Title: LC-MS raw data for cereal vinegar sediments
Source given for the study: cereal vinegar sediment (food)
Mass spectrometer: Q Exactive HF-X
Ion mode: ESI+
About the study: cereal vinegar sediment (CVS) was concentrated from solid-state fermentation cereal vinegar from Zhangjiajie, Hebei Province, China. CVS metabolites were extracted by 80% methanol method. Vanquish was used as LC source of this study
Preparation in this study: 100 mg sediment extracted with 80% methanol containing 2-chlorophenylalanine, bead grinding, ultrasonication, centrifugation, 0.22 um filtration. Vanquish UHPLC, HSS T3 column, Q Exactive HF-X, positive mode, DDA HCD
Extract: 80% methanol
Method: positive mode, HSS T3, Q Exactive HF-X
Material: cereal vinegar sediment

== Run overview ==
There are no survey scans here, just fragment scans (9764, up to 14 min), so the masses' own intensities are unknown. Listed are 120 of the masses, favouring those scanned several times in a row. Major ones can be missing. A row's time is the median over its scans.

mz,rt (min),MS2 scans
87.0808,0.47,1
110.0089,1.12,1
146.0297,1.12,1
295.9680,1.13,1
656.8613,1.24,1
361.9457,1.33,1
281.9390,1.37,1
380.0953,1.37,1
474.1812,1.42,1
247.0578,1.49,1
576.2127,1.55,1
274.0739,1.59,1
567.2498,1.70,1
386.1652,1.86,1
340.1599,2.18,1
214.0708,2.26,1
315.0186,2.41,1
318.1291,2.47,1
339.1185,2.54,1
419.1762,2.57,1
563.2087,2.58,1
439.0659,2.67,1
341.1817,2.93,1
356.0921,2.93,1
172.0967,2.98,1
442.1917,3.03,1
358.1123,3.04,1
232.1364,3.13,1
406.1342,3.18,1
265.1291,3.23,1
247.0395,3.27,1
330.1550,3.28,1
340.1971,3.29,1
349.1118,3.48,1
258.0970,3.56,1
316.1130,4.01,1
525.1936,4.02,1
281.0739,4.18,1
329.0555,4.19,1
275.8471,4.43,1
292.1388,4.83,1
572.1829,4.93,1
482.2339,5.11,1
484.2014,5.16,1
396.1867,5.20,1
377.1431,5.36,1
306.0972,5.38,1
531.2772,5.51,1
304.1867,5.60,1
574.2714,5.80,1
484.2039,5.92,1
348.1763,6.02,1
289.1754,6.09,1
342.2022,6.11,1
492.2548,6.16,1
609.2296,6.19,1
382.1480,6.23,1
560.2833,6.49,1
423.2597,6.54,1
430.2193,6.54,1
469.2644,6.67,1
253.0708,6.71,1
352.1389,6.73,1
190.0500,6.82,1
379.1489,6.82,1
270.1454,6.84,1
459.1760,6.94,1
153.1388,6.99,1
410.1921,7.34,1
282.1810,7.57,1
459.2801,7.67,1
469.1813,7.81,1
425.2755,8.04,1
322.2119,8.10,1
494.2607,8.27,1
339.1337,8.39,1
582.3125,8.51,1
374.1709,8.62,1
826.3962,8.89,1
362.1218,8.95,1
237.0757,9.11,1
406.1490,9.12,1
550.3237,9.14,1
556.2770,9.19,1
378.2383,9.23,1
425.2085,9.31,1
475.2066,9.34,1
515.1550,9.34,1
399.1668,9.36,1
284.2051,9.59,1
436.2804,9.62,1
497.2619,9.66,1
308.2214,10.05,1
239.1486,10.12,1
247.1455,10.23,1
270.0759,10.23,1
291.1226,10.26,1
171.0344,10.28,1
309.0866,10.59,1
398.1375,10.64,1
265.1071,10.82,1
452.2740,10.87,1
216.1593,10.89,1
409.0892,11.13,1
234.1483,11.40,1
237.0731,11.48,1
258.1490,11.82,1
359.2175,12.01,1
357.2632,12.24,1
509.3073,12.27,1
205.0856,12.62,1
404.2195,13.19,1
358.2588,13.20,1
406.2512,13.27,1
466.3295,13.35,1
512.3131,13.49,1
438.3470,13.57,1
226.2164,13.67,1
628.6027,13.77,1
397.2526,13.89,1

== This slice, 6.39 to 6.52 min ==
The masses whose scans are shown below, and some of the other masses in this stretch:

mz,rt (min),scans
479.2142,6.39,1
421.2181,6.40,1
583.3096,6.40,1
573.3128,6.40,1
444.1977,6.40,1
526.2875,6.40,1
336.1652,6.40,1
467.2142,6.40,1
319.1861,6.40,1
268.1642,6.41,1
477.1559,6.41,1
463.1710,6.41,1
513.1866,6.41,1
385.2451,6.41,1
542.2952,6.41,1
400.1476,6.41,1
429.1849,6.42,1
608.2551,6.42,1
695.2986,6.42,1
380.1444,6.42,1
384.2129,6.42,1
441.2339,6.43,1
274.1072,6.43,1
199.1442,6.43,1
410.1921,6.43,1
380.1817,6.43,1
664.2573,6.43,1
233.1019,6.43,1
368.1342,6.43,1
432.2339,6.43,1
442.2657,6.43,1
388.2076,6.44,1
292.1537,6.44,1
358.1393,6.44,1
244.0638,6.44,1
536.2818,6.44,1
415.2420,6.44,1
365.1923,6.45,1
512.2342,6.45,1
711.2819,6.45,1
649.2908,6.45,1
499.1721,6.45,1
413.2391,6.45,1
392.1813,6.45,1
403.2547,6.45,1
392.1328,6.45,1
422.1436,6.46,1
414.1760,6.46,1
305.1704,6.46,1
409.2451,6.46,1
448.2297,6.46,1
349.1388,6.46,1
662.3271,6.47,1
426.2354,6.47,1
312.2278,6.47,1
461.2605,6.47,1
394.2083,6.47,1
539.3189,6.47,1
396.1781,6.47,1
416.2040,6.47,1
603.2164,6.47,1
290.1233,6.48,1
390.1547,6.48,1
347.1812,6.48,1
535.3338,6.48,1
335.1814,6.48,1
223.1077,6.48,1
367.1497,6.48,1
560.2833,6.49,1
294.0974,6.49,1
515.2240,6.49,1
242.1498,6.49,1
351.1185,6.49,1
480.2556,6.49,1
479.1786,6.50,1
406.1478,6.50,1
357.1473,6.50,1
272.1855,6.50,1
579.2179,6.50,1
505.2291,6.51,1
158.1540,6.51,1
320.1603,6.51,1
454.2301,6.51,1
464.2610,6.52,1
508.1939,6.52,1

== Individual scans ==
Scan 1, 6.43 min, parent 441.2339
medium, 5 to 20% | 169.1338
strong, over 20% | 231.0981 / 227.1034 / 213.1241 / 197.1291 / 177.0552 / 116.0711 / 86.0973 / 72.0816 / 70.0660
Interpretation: Likely formula C20H32N4O7 ([M+H]+, ion C20H33N4O7+). Estimated probability 1.00.
Fragment ions: 70.0660: C4H8N+; 72.0816: C4H10N+; 86.0973: C5H12N+; 116.0711: C5H10NO2+; 169.1338: C9H17N2O+; 177.0552: C10H9O3+; 197.1291: C10H17N2O2+; 213.1241: C10H17N2O3+; 227.1034: C10H15N2O4+; 231.0981: C9H15N2O5+

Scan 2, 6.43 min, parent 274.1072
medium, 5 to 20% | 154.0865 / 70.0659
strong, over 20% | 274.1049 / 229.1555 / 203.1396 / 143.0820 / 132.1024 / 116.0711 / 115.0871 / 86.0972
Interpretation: Fragments with one fitting formula: 143.0820 C6H11N2O2+, 132.1024 C6H14NO2+, 116.0711 C5H10NO2+, 115.0871 C5H11N2O+, 86.0972 C5H12N+, 70.0659 C4H8N+. No confident formula. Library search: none.

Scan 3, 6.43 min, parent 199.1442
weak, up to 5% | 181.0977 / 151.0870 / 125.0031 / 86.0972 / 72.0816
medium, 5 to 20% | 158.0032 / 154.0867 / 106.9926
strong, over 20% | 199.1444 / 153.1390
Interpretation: Likely formula C10H18N2O2 ([M+H]+, ion C10H19N2O2+). Estimated probability 0.74.
Fragment ions: 72.0816: C4H10N+; 86.0972: C5H12N+; 151.0870: C8H11N2O+; 153.1390: C9H17N2+ loss of CH2O2; 154.0867: C8H12NO2+ loss of C2H7N; 199.1444: C10H19N2O2+ (precursor)

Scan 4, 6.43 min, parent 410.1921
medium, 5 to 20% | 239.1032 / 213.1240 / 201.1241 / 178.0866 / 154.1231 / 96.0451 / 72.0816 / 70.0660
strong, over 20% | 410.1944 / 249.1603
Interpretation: Ranked ion formulas (unconfirmed): C19H28N3O7+, score 0.51. The first would be C19H27N3O7 as [M+H]+. Assuming C19H28N3O7+: assigned product ions: 249.1603 C14H21N2O2+, 239.1032 C11H15N2O4+, 213.1240 C10H17N2O3+, 201.1241 C9H17N2O3+, 178.0866 C10H12NO2+, 154.1231 C9H16NO+, 96.0451 C5H6NO+, 72.0816 C4H10N+, 70.0660 C4H8N+. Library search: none.

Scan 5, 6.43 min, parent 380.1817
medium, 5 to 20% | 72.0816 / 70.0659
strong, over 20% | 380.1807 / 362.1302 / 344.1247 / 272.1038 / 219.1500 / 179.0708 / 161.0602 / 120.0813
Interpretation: The ion is C18H26N3O6+. Another ion of the same compound would help confirm this. Estimated probability 0.90.
Fragment ions: 70.0659: C4H8N+; 72.0816: C4H10N+; 120.0813: C8H10N+; 161.0602: C10H9O2+; 179.0708: C10H11O3+; 219.1500: C13H19N2O+; 380.1807: C18H26N3O6+ (precursor)

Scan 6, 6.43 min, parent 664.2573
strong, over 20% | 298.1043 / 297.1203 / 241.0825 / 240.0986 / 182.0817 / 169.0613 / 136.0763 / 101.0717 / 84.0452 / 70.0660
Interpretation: Fragments with one fitting formula: 169.0613 C7H9N2O3+, 136.0763 C8H10NO+, 101.0717 C4H9N2O+, 84.0452 C4H6NO+, 70.0660 C4H8N+. No confident formula. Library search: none.

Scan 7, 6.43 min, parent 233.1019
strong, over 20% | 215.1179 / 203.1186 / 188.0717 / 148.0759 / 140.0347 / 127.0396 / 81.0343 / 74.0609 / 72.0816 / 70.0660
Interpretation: Fragments with one fitting formula: 148.0759 C9H10NO+, 127.0396 C6H7O3+, 81.0343 C5H5O+, 74.0609 C3H8NO+, 72.0816 C4H10N+, 70.0660 C4H8N+. No confident formula. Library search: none.

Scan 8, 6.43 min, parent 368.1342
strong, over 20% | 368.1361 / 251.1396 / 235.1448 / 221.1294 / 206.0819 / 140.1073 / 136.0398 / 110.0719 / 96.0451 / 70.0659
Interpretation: Best ion formula, uncertain: C17H22NO8+. Another ion of the same compound would help confirm this. Estimated probability 0.83.
Fragment ions: 70.0659: C4H8N+; 96.0451: C5H6NO+; 136.0398: C7H6NO2+; 140.1073: C8H14NO+; 206.0819: C11H12NO3+; 368.1361: C17H22NO8+ (precursor)

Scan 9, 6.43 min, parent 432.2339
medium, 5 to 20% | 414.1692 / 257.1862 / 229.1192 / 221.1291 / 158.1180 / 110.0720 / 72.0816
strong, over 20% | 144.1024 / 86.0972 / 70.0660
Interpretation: Likely formula C19H33N3O8 ([M+H]+, ion C19H34N3O8+). Estimated probability 0.72.
Fragment ions: 70.0660: C4H8N+; 72.0816: C4H10N+; 86.0972: C5H12N+; 110.0720: C5H8N3+; 144.1024: C7H14NO2+; 158.1180: C8H16NO2+; 221.1291: C12H17N2O2+; 229.1192: C10H17N2O4+; 257.1862: C13H25N2O3+

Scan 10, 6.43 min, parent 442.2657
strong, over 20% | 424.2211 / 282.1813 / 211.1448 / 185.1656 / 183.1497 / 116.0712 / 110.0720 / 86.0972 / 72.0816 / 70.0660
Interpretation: Best ion formula, uncertain: C20H36N5O6+. Estimated probability 0.57.
Fragment ions: 70.0660: C4H8N+; 72.0816: C4H10N+; 86.0972: C5H12N+; 110.0720: C5H8N3+; 116.0712: C5H10NO2+; 183.1497: C10H19N2O+; 185.1656: C10H21N2O+; 211.1448: C11H19N2O2+

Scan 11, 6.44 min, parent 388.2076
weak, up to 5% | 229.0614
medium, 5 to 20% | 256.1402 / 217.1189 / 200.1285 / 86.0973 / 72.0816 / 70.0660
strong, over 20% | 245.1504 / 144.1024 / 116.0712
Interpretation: Likely formula C17H29N3O7 ([M+H]+, ion C17H30N3O7+). Estimated probability 0.94.
Fragment ions: 70.0660: C4H8N+; 72.0816: C4H10N+; 86.0973: C5H12N+; 116.0712: C5H10NO2+; 144.1024: C7H14NO2+; 200.1285: C10H18NO3+; 217.1189: C9H17N2O4+; 245.1504: C11H21N2O4+; 256.1402: C9H22NO7+

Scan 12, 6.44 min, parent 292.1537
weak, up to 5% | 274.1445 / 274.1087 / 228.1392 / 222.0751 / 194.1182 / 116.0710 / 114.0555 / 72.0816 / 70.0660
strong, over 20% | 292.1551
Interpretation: Best ion formula, uncertain: C16H22NO4+. Estimated probability 0.87.
Fragment ions: 70.0660: C4H8N+; 72.0816: C4H10N+; 114.0555: C5H8NO2+; 116.0710: C5H10NO2+; 194.1182: C11H16NO2+ loss of C5H6O2; 228.1392: C15H18NO+ loss of CH2O2 + H2O; 274.1445: C16H20NO3+ loss of H2O; 292.1551: C16H22NO4+ (precursor)

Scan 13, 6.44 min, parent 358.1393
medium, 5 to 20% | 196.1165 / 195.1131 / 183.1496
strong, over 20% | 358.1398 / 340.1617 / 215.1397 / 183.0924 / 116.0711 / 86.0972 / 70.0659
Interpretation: Ranked ion formulas (unconfirmed): C18H20N3O5+, score 0.88. The first would be C18H19N3O5 as [M+H]+. Assuming C18H20N3O5+: fragments: 195.1131 C10H15N2O2+, 183.0924 C12H11N2+, 116.0711 C5H10NO2+, 86.0972 C5H12N+, 70.0659 C4H8N+. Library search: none.

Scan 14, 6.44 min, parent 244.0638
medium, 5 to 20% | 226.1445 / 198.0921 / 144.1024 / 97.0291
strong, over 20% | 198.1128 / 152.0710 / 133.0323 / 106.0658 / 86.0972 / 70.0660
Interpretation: Fragments with one fitting formula: 152.0710 C8H10NO2+, 106.0658 C7H8N+, 97.0291 C5H5O2+, 86.0972 C5H12N+, 70.0660 C4H8N+. No confident formula. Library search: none.

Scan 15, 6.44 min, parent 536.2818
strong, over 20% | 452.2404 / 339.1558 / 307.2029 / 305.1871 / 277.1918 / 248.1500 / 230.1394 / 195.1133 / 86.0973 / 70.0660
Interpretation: Fragments with one fitting formula: 86.0973 C5H12N+, 70.0660 C4H8N+. No confident formula. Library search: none.

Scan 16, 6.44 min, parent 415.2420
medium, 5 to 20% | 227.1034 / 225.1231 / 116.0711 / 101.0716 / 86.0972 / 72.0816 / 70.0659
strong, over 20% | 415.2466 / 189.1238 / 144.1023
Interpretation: Fragments with one fitting formula: 144.1023 C7H14NO2+, 116.0711 C5H10NO2+, 101.0716 C4H9N2O+, 86.0972 C5H12N+, 72.0816 C4H10N+, 70.0659 C4H8N+. No confident formula. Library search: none.

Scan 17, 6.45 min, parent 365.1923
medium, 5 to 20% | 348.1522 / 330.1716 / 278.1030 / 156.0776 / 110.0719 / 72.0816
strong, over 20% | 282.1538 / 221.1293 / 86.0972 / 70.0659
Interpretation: Fragments with one fitting formula: 156.0776 C6H10N3O2+, 110.0719 C5H8N3+, 86.0972 C5H12N+, 72.0816 C4H10N+, 70.0659 C4H8N+. No confident formula. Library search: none.

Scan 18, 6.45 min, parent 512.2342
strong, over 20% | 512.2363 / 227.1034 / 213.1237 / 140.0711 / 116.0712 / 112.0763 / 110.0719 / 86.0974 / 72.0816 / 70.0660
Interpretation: Fragments with one fitting formula: 140.0711 C7H10NO2+, 116.0712 C5H10NO2+, 112.0763 C6H10NO+, 110.0719 C5H8N3+, 86.0974 C5H12N+, 72.0816 C4H10N+, 70.0660 C4H8N+. No confident formula. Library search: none.

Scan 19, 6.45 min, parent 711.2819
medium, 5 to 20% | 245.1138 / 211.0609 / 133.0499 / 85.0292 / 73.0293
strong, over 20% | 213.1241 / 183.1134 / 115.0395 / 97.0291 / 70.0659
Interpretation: Fragments with one fitting formula: 115.0395 C5H7O3+, 97.0291 C5H5O2+, 85.0292 C4H5O2+, 73.0293 C3H5O2+, 70.0659 C4H8N+. Ranked ion formulas (unconfirmed): C29H47N2O18+, score 0.47. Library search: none.

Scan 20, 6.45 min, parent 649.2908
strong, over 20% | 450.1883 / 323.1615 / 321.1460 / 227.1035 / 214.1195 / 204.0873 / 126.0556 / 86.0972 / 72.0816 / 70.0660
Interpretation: Fragments with one fitting formula: 126.0556 C6H8NO2+, 86.0972 C5H12N+, 72.0816 C4H10N+, 70.0660 C4H8N+. No confident formula. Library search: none.

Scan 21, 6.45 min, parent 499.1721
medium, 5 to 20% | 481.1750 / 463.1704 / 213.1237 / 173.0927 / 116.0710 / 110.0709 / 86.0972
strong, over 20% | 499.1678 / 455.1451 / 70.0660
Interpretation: Fragments with one fitting formula: 173.0927 C7H13N2O3+, 116.0710 C5H10NO2+, 86.0972 C5H12N+, 70.0660 C4H8N+. No confident formula. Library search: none.

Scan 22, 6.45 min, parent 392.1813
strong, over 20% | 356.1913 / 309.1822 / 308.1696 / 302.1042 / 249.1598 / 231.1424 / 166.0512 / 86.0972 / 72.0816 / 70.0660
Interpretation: Fragments with one fitting formula: 86.0972 C5H12N+, 72.0816 C4H10N+, 70.0660 C4H8N+. No confident formula. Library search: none.

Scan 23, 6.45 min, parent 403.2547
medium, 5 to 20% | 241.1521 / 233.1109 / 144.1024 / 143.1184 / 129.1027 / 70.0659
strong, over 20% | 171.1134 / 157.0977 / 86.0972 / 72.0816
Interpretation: Likely formula C18H34N4O6 ([M+H]+, ion C18H35N4O6+). Estimated probability 0.82.
Fragment ions: 70.0659: C4H8N+; 72.0816: C4H10N+; 86.0972: C5H12N+; 129.1027: C6H13N2O+; 143.1184: C7H15N2O+; 144.1024: C7H14NO2+; 157.0977: C7H13N2O2+; 171.1134: C8H15N2O2+; 241.1521: C7H21N4O5+

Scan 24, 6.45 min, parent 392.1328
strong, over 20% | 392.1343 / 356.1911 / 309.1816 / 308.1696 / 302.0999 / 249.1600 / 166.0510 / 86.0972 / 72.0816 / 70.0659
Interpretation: Best ion formula, uncertain: C17H23NNaO8+. Another ion of the same compound would help confirm this.

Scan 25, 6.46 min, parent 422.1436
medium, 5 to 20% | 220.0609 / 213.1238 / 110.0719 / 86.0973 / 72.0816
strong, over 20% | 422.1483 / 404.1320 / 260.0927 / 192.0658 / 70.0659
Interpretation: Mass differences fit C6H10O5 to 260.0927. Fragments with one fitting formula: 110.0719 C5H8N3+, 86.0973 C5H12N+, 72.0816 C4H10N+, 70.0659 C4H8N+. No confident formula. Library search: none.

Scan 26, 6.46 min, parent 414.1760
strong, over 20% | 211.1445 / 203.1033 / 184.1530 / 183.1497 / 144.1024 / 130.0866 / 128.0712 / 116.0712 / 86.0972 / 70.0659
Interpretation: Fragments with one fitting formula: 144.1024 C7H14NO2+, 130.0866 C6H12NO2+, 128.0712 C6H10NO2+, 116.0712 C5H10NO2+, 86.0972 C5H12N+, 70.0659 C4H8N+. No confident formula. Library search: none.

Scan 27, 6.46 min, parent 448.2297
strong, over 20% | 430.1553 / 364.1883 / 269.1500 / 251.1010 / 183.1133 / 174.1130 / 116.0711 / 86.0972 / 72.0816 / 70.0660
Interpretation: Fragments with one fitting formula: 174.1130 C8H16NO3+, 116.0711 C5H10NO2+, 86.0972 C5H12N+, 72.0816 C4H10N+, 70.0660 C4H8N+. No confident formula. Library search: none.

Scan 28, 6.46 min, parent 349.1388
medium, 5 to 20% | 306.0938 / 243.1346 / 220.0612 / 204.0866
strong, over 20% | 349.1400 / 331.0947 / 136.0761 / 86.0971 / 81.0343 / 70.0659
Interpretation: Likely formula C17H20N2O6 ([M+H]+, ion C17H21N2O6+). This scan alone may not settle the call. Estimated probability 0.77.
Fragment ions: 70.0659: C4H8N+; 81.0343: C5H5O+; 86.0971: C5H12N+; 136.0761: C8H10NO+; 204.0866: C8H14NO5+; 220.0612: C11H10NO4+; 349.1400: C17H21N2O6+ (precursor)

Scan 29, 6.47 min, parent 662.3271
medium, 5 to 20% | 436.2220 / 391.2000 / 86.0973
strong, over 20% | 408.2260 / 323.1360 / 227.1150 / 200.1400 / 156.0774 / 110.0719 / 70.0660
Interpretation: Fragments with one fitting formula: 156.0774 C6H10N3O2+, 110.0719 C5H8N3+, 86.0973 C5H12N+, 70.0660 C4H8N+. No confident formula. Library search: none.

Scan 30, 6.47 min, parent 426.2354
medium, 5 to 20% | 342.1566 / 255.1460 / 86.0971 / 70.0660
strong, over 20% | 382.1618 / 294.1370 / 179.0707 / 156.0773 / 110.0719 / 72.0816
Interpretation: Fragments with one fitting formula: 156.0773 C6H10N3O2+, 110.0719 C5H8N3+, 86.0971 C5H12N+, 72.0816 C4H10N+, 70.0660 C4H8N+. No confident formula. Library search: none.

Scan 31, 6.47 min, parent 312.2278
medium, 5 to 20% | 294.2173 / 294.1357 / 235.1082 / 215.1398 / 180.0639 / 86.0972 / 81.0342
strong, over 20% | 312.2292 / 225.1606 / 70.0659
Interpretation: Best ion formula, uncertain: C16H30N3O3+. Estimated probability 0.82.
Fragment ions: 70.0659: C4H8N+; 81.0342: C5H5O+; 86.0972: C5H12N+; 215.1398: C10H19N2O3+ loss of C6H11N; 225.1606: C12H21N2O2+ loss of C4H9NO; 312.2292: C16H30N3O3+ (precursor)

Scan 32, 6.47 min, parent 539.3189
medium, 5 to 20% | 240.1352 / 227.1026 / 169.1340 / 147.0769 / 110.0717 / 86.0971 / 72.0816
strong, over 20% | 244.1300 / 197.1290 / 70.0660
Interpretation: Tentatively CC(C)C(N)C(=O)N1CCCC1C(=O)NC(C(=O)N1CCCC1C(=O)NC(CCC(N)=O)C(=O)O)C(C)C or a related isomer (C25H42N6O7, [M+H]+). Estimated probability 0.61.
Fragment ions: 70.0660: C4H8N+; 72.0816: C4H10N+; 86.0971: C5H12N+; 110.0717: C5H8N3+; 147.0769: C5H11N2O3+; 169.1340: C9H17N2O+; 197.1290: C10H17N2O2+; 240.1352: C11H18N3O3+; 244.1300: C10H18N3O4+

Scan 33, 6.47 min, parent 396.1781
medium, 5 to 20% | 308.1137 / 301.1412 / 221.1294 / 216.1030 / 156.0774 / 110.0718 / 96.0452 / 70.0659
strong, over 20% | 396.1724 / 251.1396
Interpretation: Fragments with one fitting formula: 156.0774 C6H10N3O2+, 110.0718 C5H8N3+, 96.0452 C5H6NO+, 70.0659 C4H8N+. No confident formula. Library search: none.

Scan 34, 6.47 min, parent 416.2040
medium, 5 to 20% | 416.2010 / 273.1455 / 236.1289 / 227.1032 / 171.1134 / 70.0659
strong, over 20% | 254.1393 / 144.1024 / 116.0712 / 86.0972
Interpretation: Best ion formula, uncertain: C18H30N3O8+. Estimated probability 0.61.
Fragment ions: 70.0659: C4H8N+; 86.0972: C5H12N+; 116.0712: C5H10NO2+; 144.1024: C7H14NO2+; 171.1134: C8H15N2O2+; 227.1032: C10H15N2O4+; 236.1289: C13H18NO3+; 254.1393: C13H20NO4+; 273.1455: C12H21N2O5+; 416.2010: C18H30N3O8+ (precursor)

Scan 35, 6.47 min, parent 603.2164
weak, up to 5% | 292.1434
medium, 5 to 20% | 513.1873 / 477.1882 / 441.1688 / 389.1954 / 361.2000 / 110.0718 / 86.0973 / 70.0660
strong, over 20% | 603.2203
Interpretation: Fragments with one fitting formula: 110.0718 C5H8N3+, 86.0973 C5H12N+, 70.0660 C4H8N+. No confident formula. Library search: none.

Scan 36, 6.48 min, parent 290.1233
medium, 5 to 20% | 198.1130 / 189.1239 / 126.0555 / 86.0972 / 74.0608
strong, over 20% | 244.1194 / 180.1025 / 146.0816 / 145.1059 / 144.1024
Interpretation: Likely formula C12H19NO7 ([M+H]+, ion C12H20NO7+). Estimated probability 0.85.
Fragment ions: 74.0608: C3H8NO+; 86.0972: C5H12N+; 126.0555: C6H8NO2+; 144.1024: C7H14NO2+; 146.0816: C6H12NO3+; 180.1025: C10H14NO2+; 198.1130: C10H16NO3+ loss of C2H4O4; 244.1194: C11H18NO5+ loss of CH2O2

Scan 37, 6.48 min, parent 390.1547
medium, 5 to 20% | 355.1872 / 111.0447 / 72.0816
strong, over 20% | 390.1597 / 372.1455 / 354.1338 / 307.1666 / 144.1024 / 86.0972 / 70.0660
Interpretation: Mass differences fit H2O to 372.1455. Fragments with one fitting formula: 144.1024 C7H14NO2+, 111.0447 C6H7O2+, 86.0972 C5H12N+, 72.0816 C4H10N+, 70.0660 C4H8N+. No confident formula. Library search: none.

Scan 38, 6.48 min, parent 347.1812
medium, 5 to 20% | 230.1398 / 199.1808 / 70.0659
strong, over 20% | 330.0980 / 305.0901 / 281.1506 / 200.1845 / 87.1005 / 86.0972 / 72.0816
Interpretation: Best ion formula, uncertain: C15H27N2O7+. Another ion of the same compound would help confirm this. Estimated probability 0.84.
Fragment ions: 70.0659: C4H8N+; 72.0816: C4H10N+; 86.0972: C5H12N+; 199.1808: C11H23N2O+; 230.1398: C11H20NO4+; 281.1506: C14H21N2O4+

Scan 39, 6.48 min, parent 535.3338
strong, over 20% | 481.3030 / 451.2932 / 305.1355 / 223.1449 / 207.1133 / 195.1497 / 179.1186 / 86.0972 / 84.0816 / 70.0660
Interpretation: Fragments with one fitting formula: 86.0972 C5H12N+, 84.0816 C5H10N+, 70.0660 C4H8N+. No confident formula. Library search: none.

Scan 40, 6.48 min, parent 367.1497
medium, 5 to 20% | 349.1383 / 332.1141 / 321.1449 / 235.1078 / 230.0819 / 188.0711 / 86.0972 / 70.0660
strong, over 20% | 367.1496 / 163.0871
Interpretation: Likely 1-beta-D-Glucopyranosyl-L-tryptophan, NC(Cc1cn(C2OC(CO)C(O)C(O)C2O)c2ccccc12)C(=O)O or a close isomer (C17H22N2O7, [M+H]+). Estimated probability 0.70.
Candidates for C17H22N2O7 [M+H]+, with the chance of each: Tryptophan 2-C-mannoside, NC(Cc1c(C2OC(CO)C(O)C(O)C2O)[nH]c2ccccc12)C(=O)O (0.05); 1-beta-D-Glucopyranosyl-L-tryptophan, NC(Cc1cn(C2OC(CO)C(O)C(O)C2O)c2ccccc12)C(=O)O (0.05); other (0.90)
Fragment ions: 70.0660: C4H8N+; 86.0972: C5H12N+; 163.0871: C9H11N2O+; 188.0711: C11H10NO2+; 230.0819: C13H12NO3+; 235.1078: C12H15N2O3+; 321.1449: C16H21N2O5+ loss of CH2O2; 332.1141: C17H18NO6+ loss of H2O + NH3; 367.1496: C17H23N2O7+ (precursor)

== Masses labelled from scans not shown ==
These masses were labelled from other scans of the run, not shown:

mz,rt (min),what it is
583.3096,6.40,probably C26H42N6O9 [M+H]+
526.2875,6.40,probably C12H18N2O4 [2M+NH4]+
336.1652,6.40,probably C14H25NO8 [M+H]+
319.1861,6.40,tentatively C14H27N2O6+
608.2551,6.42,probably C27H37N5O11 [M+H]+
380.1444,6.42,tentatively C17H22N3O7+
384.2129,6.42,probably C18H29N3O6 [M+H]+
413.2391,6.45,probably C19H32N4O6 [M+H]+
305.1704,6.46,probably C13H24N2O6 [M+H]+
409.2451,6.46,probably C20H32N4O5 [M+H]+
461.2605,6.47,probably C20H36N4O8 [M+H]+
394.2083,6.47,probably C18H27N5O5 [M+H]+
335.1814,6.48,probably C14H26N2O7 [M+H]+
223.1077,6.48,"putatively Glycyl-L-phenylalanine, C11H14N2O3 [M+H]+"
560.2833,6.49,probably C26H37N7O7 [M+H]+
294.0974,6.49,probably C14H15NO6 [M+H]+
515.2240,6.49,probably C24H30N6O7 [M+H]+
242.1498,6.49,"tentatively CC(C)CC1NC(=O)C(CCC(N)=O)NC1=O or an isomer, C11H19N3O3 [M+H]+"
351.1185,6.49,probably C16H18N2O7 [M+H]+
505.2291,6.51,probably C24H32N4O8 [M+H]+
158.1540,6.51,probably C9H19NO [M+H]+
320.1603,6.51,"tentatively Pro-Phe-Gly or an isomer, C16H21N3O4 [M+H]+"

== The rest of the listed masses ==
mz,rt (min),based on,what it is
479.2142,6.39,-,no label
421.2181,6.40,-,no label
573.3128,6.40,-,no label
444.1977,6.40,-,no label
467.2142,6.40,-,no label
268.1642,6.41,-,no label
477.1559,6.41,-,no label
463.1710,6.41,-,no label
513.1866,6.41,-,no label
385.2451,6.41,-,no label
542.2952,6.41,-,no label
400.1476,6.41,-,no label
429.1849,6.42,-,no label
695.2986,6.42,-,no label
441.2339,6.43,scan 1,probably C20H32N4O7 [M+H]+
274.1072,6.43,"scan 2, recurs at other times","no label (perhaps background, or a peak's tail)"
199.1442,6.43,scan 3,probably C10H18N2O2 [M+H]+
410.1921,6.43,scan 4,no label
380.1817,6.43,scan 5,probably C18H26N3O6+
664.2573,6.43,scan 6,no label
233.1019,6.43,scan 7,no label
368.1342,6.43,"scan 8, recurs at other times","tentatively C17H22NO8+ (perhaps background, or a peak's tail)"
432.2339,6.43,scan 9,probably C19H33N3O8 [M+H]+
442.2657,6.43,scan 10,tentatively C20H36N5O6+
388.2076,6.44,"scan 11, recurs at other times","probably C17H29N3O7 [M+H]+ (perhaps background, or a peak's tail)"
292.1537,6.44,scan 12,tentatively C16H22NO4+
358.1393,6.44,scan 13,no label
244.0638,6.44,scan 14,no label
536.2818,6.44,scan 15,no label
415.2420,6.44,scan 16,no label
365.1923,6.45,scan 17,no label
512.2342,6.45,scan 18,no label
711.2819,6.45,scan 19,no label
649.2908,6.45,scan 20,no label
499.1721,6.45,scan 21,no label
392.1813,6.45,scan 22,no label
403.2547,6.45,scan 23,probably C18H34N4O6 [M+H]+
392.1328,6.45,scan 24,tentatively C17H23NNaO8+
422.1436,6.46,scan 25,no label
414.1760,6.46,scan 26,no label
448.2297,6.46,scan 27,no label
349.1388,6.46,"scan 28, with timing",probably [M+H-H2O]+ of the molecule that gives 367.1497 (likely 1-beta-D-Glucopyranosyl-L-tryptophan or an isomer)
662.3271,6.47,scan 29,no label
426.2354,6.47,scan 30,no label
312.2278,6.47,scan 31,tentatively C16H30N3O3+
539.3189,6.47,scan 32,"tentatively CC(C)C(N)C(=O)N1CCCC1C(=O)NC(C(=O)N1CCCC1C(=O)NC(CCC(N)=O)C(=O)O)C(C)C or an isomer, C25H42N6O7 [M+H]+"
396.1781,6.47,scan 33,no label
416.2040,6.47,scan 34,tentatively C18H30N3O8+
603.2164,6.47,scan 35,no label
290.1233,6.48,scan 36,probably C12H19NO7 [M+H]+
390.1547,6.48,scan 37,no label
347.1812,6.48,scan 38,tentatively C15H27N2O7+
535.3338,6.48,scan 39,no label
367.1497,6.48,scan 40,"likely 1-beta-D-Glucopyranosyl-L-tryptophan or an isomer, C17H22N2O7 [M+H]+"
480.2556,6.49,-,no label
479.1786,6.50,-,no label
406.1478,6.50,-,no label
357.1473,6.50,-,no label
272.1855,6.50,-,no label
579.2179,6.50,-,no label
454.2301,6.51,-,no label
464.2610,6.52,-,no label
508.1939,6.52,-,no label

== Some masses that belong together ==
- At 6.48 min, 2 masses probably come from one molecule, likely 1-beta-D-Glucopyranosyl-L-tryptophan or an isomer (C17H22N2O7): 367.1497 [M+H]+ and 349.1388 [M+H-H2O]+.